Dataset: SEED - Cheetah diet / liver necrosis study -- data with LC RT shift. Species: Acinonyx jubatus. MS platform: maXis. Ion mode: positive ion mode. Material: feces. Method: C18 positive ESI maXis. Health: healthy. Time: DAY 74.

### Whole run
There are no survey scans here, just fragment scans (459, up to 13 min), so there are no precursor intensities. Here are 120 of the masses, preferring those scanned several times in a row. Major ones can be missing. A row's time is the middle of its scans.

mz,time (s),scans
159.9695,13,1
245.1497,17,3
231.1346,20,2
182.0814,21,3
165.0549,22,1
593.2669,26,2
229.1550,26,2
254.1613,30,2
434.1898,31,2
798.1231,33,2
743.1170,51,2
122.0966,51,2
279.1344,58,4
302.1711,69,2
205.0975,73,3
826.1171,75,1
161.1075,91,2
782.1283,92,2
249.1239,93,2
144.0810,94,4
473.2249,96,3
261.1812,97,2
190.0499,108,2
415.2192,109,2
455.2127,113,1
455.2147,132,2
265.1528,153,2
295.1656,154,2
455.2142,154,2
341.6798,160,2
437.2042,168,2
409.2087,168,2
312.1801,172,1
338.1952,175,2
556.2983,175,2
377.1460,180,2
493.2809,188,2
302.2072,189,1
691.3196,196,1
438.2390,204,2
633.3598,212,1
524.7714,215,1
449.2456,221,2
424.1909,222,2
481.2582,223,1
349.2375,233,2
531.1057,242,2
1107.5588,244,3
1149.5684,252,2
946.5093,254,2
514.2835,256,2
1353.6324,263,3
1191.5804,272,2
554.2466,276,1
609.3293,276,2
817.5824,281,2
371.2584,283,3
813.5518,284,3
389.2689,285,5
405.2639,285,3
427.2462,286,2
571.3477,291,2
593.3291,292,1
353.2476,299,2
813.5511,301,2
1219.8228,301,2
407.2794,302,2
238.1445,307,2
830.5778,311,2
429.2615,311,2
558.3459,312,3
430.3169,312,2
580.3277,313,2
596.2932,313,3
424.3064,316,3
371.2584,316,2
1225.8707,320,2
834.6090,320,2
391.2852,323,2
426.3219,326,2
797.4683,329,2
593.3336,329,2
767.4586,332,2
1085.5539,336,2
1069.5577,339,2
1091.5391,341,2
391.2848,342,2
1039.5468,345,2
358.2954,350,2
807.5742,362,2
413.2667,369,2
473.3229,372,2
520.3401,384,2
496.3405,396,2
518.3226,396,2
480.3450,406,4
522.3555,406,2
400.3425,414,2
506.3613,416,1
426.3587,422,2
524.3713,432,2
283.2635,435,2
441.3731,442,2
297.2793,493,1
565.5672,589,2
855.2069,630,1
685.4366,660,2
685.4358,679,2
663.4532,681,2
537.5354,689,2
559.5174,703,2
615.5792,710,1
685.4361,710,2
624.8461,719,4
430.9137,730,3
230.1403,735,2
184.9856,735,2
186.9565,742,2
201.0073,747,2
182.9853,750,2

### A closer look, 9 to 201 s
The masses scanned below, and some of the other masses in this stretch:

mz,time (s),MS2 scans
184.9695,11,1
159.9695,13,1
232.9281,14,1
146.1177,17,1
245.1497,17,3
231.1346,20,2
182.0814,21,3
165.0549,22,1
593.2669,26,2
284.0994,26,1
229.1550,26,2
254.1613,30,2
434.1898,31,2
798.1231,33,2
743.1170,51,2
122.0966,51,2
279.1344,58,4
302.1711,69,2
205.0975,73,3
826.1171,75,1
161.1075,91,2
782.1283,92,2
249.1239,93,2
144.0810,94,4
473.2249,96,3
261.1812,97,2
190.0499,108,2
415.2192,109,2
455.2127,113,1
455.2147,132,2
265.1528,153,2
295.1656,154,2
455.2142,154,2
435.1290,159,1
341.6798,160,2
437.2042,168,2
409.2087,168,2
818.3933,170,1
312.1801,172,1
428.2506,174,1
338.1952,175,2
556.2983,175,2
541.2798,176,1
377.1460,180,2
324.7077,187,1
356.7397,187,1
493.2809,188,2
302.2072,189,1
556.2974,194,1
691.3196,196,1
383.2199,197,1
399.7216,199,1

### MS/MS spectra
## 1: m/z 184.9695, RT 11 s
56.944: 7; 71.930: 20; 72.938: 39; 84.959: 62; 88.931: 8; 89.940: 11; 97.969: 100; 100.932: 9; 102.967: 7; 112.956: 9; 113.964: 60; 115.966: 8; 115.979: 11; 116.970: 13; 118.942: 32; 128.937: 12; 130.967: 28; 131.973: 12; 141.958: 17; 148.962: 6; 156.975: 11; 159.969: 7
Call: Likely inorganic or metal-containing ion. Estimated probability 0.80.

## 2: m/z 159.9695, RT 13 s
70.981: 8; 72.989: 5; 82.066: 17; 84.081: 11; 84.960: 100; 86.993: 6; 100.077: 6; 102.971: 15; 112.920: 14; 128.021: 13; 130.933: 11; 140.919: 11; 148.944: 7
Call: Likely inorganic or metal-containing ion. Estimated probability 0.80.

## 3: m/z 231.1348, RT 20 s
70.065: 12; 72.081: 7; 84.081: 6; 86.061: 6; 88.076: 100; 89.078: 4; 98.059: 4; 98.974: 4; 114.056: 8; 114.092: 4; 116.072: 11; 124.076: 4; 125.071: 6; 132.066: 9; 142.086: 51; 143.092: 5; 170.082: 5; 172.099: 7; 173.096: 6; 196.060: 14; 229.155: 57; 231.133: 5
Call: C10H19N2O4+; most likely C10H18N2O4 as [M+H]+. No structure assigned. Estimated probability 0.91.
Peak formulas, by exact mass: 231.133 = C10H19N2O4+ (precursor) | 170.082 = C8H12NO3+ | 142.086 = C7H12NO2+ | 132.066 = C5H10NO3+ | 125.071 = C6H9N2O+ | 124.076 = C7H10NO+ | 116.072 = C5H10NO2+ | 114.056 = C5H8NO2+ | 88.076 = C4H10NO+ | 86.061 = C4H8NO+ | 84.081 = C5H10N+ | 72.081 = C4H10N+ | 70.065 = C4H8N+

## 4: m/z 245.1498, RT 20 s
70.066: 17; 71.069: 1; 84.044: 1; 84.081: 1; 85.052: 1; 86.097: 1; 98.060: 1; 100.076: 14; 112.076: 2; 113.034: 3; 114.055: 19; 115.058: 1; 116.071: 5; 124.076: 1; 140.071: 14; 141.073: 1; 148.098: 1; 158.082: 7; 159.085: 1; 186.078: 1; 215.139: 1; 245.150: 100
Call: C11H21N2O4+; most likely C11H21N2O4 as [M]+. No structure assigned. Estimated probability 0.93.
Peak formulas, by exact mass: 245.150 = C11H21N2O4+ (precursor) | 215.139 = C10H19N2O3+ | 158.082 = C7H12NO3+ | 140.071 = C7H10NO2+ | 116.071 = C5H10NO2+ | 114.055 = C5H8NO2+ | 113.034 = C4H5N2O2+ | 112.076 = C6H10NO+ | 100.076 = C5H10NO+ | 98.060 = C5H8NO+ | 84.081 = C5H10N+ | 84.044 = C4H6NO+ | 70.066 = C4H8N+
Ranked candidates for C11H21N2O4 [M]+: C[N+](C)(C)C(CO)C(=O)N1CCCC1C(=O)O (in silico) (18%) | other (82%)

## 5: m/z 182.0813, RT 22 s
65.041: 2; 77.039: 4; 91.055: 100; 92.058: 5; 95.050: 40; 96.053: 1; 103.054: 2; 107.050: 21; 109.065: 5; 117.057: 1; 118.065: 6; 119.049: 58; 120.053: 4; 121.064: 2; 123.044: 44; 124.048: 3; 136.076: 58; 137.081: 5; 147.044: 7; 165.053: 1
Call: [M+H]+, C9H11NO3, NC(Cc1ccc(O)cc1)C(=O)O, Tyrosine [level 2]. Class: Organic acids and derivatives > Carboxylic acids and derivatives.
Peak formulas, by exact mass: 147.044 = C9H7O2+ | 136.076 = C8H10NO+ tyrosine immonium | 123.044 = C7H7O2+ | 121.064 = C8H9O+ | 119.049 = C8H7O+ | 118.065 = C8H8N+ | 109.065 = C7H9O+ from *Cc1ccc(O)cc1 | 107.050 = C7H7O+ hydroxybenzyl | 103.054 = C8H7+ | 95.050 = C6H7O+ from *c1ccc(O)cc1 | 91.055 = C7H7+ benzyl/tropylium | 77.039 = C6H5+ phenyl

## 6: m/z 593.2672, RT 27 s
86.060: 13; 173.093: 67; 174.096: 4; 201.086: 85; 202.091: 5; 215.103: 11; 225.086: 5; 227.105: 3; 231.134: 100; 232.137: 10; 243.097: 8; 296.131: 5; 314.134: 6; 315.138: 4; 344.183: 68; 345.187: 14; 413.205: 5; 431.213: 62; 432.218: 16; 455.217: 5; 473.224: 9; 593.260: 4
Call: C24H41N4O13+; most likely C24H40N4O13 as [M+H]+. No structure assigned. Estimated probability 0.93. Class: Carboxylic acids and derivatives.
Peak formulas, by exact mass: 413.205 = C18H29N4O7+ | 344.183 = C15H26N3O6+ | 314.134 = C13H20N3O6+ | 231.134 = C10H19N2O4+ | 215.103 = C9H15N2O4+ | 201.086 = C8H13N2O4+ | 173.093 = C7H13N2O3+ | 86.060 = C4H8NO+
Ranked candidates for C24H40N4O13 [M+H]+: CC(C)C(NC(=O)C1CC(O)CN1C(=O)C1CC(O)CN1C(=O)C(N)COC1OC(CO)C(O)C(O)C1O)C(=O)O (in silico) (14%) | other (86%)

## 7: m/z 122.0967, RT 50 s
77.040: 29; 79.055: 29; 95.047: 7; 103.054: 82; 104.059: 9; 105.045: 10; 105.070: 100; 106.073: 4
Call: Ion formula C8H12N+; adduct and structure open. May be an in-source fragment. Estimated probability 1.00.
Peak formulas, by exact mass: 105.070 = C8H9+ | 79.055 = C6H7+ | 77.040 = C6H5+

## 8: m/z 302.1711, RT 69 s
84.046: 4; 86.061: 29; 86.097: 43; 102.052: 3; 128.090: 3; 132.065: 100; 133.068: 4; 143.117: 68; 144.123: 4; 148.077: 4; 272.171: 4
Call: C13H24N3O5+; most likely C13H23N3O5 as [M+H]+. No structure assigned. Estimated probability 0.99. Class: Carboxylic acids and derivatives.
Peak formulas, by exact mass: 143.117 = C7H15N2O+ | 132.065 = C5H10NO3+ | 86.097 = C5H12N+ | 86.061 = C4H8NO+
Ranked candidates for C13H23N3O5 [M+H]+: CC(C)CC(NC(=O)CN)C(=O)N1CC(O)CC1C(=O)O (14%) | CCC(C)C(NC(=O)CN)C(=O)N1CC(O)CC1C(=O)O (in silico) (6%) | other (80%)

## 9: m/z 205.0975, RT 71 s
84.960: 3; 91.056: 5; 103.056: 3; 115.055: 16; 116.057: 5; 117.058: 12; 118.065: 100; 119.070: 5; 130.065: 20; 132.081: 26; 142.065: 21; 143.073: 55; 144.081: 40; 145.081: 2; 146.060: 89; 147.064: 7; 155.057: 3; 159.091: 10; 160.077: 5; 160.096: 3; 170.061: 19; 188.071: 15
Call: Tryptophan, C11H12N2O2, [M+H]+, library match (level 2). SMILES NC(Cc1c[nH]c2ccccc12)C(=O)O.
Peak formulas, by exact mass: 188.071 = C11H10NO2+ | 170.061 = C11H8NO+ | 146.060 = C9H8NO+ | 144.081 = C10H10N+ | 143.073 = C10H9N+• | 142.065 = C10H8N+ | 132.081 = C9H10N+ from *Cc1c[nH]c2ccccc12 | 130.065 = C9H8N+ indolylmethyl (quinolinium) | 118.065 = C8H8N+ from *c1c[nH]c2ccccc12 | 117.058 = C8H7N+• | 115.055 = C9H7+

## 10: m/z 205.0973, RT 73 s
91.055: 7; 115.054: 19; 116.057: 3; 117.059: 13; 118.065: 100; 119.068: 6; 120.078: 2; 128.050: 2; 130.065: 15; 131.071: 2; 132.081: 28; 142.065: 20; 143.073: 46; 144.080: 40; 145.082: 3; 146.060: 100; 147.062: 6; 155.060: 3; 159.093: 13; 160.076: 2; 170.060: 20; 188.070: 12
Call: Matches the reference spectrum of Tryptophan. Formula C11H12N2O2, ion [M+H]+, structure NC(Cc1c[nH]c2ccccc12)C(=O)O. (Organoheterocyclic compounds / Indoles and derivatives).
Peak formulas, by exact mass: 188.070 = C11H10NO2+ | 170.060 = C11H8NO+ | 159.093 = C10H11N2+ tryptophan immonium | 146.060 = C9H8NO+ | 144.080 = C10H10N+ | 143.073 = C10H9N+• | 142.065 = C10H8N+ | 132.081 = C9H10N+ from *Cc1c[nH]c2ccccc12 | 130.065 = C9H8N+ indolylmethyl (quinolinium) | 118.065 = C8H8N+ from *c1c[nH]c2ccccc12 | 115.054 = C9H7+ | 91.055 = C7H7+

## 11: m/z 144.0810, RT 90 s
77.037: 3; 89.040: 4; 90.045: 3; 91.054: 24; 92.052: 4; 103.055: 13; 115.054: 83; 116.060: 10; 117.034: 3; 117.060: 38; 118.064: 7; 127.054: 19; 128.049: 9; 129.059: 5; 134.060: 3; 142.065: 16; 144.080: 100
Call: Ion formula C10H10N+; adduct and structure open. Estimated probability 1.00. Class: Indoles and derivatives.
Peak formulas, by exact mass: 144.080 = C10H10N+ (precursor) | 128.049 = C9H6N+ | 127.054 = C10H7+ | 115.054 = C9H7+ | 91.054 = C7H7+

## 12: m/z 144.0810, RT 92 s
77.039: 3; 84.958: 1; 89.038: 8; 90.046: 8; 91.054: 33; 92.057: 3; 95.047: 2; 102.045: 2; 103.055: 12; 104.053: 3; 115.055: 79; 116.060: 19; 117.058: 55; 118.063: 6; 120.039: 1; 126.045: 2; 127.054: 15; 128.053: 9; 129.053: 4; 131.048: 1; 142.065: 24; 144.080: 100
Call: Ion formula C10H10N+; adduct and structure open. Estimated probability 1.00.
Peak formulas, by exact mass: 144.080 = C10H10N+ (precursor) | 127.054 = C10H7+ | 117.058 = C8H7N+• | 115.055 = C9H7+ | 103.055 = C8H7+ | 91.054 = C7H7+ | 90.046 = C7H6+• | 89.038 = C7H5+ | 77.039 = C6H5+

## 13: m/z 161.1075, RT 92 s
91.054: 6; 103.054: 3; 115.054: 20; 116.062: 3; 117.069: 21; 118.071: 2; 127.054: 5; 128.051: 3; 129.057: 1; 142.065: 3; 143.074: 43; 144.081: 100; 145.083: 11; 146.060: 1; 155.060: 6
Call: Likely Tryptamine, NCCc1c[nH]c2ccccc12 (C10H12N2, [M+H]+). Estimated probability 0.83. Class: Indoles and derivatives.
Peak formulas, by exact mass: 144.081 = C10H10N+ | 143.074 = C10H9N+• | 115.054 = C9H7+ | 91.054 = C7H7+
Ranked candidates for C10H12N2 [M+H]+: Tryptamine, NCCc1c[nH]c2ccccc12 (83%) | other (17%)

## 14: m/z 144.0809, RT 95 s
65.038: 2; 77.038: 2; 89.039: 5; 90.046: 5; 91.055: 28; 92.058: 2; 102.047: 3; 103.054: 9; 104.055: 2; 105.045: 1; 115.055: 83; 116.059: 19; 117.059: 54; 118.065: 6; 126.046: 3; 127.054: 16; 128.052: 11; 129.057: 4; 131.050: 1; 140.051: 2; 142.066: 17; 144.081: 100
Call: Appears at about the same time as scan 13, and together they fit one molecule, C10H12N2, as [M+H]+ there and [M+H-NH3]+ here. The ion is then C10H10N+.
Peak formulas, by exact mass: 144.081 = C10H10N+ (precursor) | 127.054 = C10H7+ | 115.055 = C9H7+ | 103.054 = C8H7+ | 91.055 = C7H7+ | 89.039 = C7H5+

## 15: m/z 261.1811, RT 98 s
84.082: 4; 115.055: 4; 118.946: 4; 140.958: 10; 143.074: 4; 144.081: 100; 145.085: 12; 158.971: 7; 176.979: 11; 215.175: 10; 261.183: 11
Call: Candidate ion formulas, none certain: C12H25N2O4+, score 0.66. Top candidate: [M+H]+ of C12H24N2O4. Under C12H25N2O4+: assigned ions: 215.175 C11H23N2O2+, 144.081 C10H10N+, 115.055 C9H7+.

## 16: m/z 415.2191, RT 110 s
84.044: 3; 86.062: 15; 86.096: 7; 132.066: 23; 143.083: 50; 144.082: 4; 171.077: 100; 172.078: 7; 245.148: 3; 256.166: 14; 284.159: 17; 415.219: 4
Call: C18H31N4O7+; most likely C18H30N4O7 as [M+H]+. No structure assigned. Estimated probability 1.00. Class: Carboxylic acids and derivatives.
Peak formulas, by exact mass: 415.219 = C18H31N4O7+ (precursor) | 256.166 = C12H22N3O3+ | 171.077 = C7H11N2O3+ | 132.066 = C5H10NO3+ | 86.096 = C5H12N+
Ranked candidates for C18H30N4O7 [M+H]+: CC(C)CC(NC(=O)CNC(=O)C1CC(O)CN1)C(=O)N1CC(O)CC1C(=O)O (in silico) (7%) | CC(=O)NC(C)C(=O)NCC(=O)NC(CC(C)C)C(=O)N1CC(O)CC1C(=O)O (in silico) (3%) | other (90%)

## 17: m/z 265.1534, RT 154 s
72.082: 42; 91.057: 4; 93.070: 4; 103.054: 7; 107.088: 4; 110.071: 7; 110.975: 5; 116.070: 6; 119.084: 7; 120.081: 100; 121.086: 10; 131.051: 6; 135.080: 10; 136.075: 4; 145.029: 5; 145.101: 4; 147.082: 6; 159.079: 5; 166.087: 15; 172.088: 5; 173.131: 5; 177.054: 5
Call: By mass alone: 120.081 C8H10N+, 103.054 C8H7+. Often a marker: 120.081 (phenylalanine immonium); isomers are possible.

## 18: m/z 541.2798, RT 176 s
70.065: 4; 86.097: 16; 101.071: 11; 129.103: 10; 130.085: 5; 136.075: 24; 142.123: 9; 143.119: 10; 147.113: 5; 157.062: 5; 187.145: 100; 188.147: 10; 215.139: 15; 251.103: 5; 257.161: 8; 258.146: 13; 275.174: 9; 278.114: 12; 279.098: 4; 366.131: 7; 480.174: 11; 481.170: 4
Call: By mass alone: 147.113 C6H15N2O2+, 142.123 C8H16NO+, 101.071 C4H9N2O+, 86.097 C5H12N+. Often a marker: 86.097 (leucine or isoleucine immonium); isomers are possible.

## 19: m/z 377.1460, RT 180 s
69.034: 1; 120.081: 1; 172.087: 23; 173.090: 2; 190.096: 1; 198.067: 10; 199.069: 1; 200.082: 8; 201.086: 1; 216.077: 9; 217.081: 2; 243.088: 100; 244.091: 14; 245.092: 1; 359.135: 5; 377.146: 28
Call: C17H20N4O6, seen as [M+H]+. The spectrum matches Riboflavin, c12nc(=O)[nH]c(=O)c-1nc1cc(C)c(C)cc1n2CC(O)C(O)C(O)CO (MSI level 2). Class: Pteridines and derivatives.
Peak formulas, by exact mass: 377.146 = C17H21N4O6+ (precursor) | 359.135 = C17H19N4O5+ | 243.088 = C12H11N4O2+ from *n1c2nc(=O)[nH]c(=O)c-2nc2cc(C)c(C)cc21 | 200.082 = C11H10N3O+ | 198.067 = C11H8N3O+ | 172.087 = C10H10N3+ | 69.034 = C4H5O+

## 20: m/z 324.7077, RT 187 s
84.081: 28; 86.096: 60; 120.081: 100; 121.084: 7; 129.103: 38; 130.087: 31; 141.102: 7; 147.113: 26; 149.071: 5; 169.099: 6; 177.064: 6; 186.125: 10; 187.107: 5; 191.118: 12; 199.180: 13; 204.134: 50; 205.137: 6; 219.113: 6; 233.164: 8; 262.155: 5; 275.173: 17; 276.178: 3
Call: By mass alone: 120.081 C8H10N+, 86.096 C5H12N+, 84.081 C5H10N+. Often a marker: 120.081 (phenylalanine immonium), 86.096 (leucine or isoleucine immonium), 84.081 (lysine or pipecolate immonium); isomers are possible.

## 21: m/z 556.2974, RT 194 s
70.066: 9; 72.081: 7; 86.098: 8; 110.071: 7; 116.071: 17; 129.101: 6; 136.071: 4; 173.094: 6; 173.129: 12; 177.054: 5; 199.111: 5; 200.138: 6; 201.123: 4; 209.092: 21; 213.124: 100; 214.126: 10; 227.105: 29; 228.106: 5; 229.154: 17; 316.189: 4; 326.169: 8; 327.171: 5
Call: C25H42N5O9+; most likely C25H41N5O9 as [M+H]+. No structure assigned. Estimated probability 0.94.
Peak formulas, by exact mass: 229.154 = C11H21N2O3+ | 227.105 = C13H13N3O+• | 213.124 = C10H17N2O3+ | 209.092 = C10H13N2O3+ | 201.123 = C9H17N2O3+ | 177.054 = C10H9O3+ | 173.129 = C8H17N2O2+ | 136.071 = C3H10N3O3+ | 116.071 = C5H10NO2+ | 110.071 = C5H8N3+ | 72.081 = C4H10N+
Ranked candidates for C25H41N5O9 [M+H]+: CC(=O)NC(C(=O)NC(C(=O)NC(C(=O)N1CCCC1C(=O)N1CCCC1C(=O)O)C(C)C)C(C)O)C(C)O (in silico) (21%) | other (79%)

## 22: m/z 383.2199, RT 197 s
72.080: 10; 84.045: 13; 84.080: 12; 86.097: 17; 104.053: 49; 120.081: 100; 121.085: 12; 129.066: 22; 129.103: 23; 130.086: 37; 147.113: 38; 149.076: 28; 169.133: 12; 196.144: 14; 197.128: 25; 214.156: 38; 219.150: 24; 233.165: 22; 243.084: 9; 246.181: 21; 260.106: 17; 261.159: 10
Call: By mass alone: 147.113 C6H15N2O2+, 130.086 C6H12NO2+, 129.066 C5H9N2O2+, 120.081 C8H10N+, 72.080 C4H10N+. Often a marker: 120.081 (phenylalanine immonium); isomers are possible.

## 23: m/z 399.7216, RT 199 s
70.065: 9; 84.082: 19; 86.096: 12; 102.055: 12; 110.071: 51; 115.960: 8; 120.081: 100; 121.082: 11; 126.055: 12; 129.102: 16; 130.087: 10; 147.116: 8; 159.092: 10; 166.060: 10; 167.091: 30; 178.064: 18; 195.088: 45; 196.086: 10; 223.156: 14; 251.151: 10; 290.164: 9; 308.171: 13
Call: By mass alone: 159.092 C10H11N2+, 147.116 C11H15+, 129.102 C6H13N2O+, 126.055 C6H8NO2+, 120.081 C8H10N+, 110.071 C5H8N3+, 102.055 C4H8NO2+, 70.065 C4H8N+. Often a marker: 120.081 (phenylalanine immonium), 110.071 (histidine immonium); isomers are possible.

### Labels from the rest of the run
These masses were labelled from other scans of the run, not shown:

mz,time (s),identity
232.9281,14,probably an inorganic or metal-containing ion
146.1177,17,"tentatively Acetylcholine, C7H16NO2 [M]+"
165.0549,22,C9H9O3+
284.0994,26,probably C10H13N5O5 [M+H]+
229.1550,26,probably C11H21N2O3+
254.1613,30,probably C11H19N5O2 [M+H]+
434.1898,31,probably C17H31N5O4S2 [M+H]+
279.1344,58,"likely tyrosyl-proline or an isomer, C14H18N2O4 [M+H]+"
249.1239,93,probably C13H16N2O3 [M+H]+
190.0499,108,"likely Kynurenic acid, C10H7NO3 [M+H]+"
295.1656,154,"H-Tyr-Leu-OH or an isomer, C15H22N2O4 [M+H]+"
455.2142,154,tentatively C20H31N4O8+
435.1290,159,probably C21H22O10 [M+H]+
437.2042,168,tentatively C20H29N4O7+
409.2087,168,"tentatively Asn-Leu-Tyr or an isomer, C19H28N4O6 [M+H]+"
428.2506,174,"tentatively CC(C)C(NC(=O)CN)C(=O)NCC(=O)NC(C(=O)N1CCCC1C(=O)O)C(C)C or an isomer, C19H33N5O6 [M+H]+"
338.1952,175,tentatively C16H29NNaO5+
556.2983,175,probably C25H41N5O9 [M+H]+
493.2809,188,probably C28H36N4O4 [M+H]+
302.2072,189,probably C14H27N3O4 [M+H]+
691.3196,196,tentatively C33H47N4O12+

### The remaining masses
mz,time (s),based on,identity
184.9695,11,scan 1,probably an inorganic or metal-containing ion
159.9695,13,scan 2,probably an inorganic or metal-containing ion
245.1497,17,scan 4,probably C11H21N2O4 [M]+
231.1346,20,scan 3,probably C10H18N2O4 [M+H]+
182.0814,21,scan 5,"putatively Tyrosine, C9H11NO3 [M+H]+"
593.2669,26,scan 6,probably C24H40N4O13 [M+H]+
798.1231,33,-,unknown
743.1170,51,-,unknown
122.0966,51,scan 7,C8H12N+
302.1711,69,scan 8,probably C13H23N3O5 [M+H]+
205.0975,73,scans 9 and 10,"putatively Tryptophan, C11H12N2O2 [M+H]+"
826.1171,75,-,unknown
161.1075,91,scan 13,"likely Tryptamine, C10H12N2 [M+H]+"
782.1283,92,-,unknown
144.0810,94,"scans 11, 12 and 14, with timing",probably [M+H-NH3]+ of the molecule that gives 161.1075 (likely Tryptamine)
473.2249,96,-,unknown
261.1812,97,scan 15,unknown
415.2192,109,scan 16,probably C18H30N4O7 [M+H]+
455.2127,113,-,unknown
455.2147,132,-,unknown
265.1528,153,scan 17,unknown
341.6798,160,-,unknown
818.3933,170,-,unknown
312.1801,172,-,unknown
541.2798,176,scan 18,unknown
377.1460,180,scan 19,"putatively Riboflavin, C17H20N4O6 [M+H]+"
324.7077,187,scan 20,unknown
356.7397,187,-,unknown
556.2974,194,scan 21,probably C25H41N5O9 [M+H]+
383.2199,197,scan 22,unknown
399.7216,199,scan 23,unknown

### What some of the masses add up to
- At 91 s, 2 masses probably come from one molecule, likely Tryptamine (C10H12N2): 161.1075 [M+H]+ and 144.0810 [M+H-NH3]+.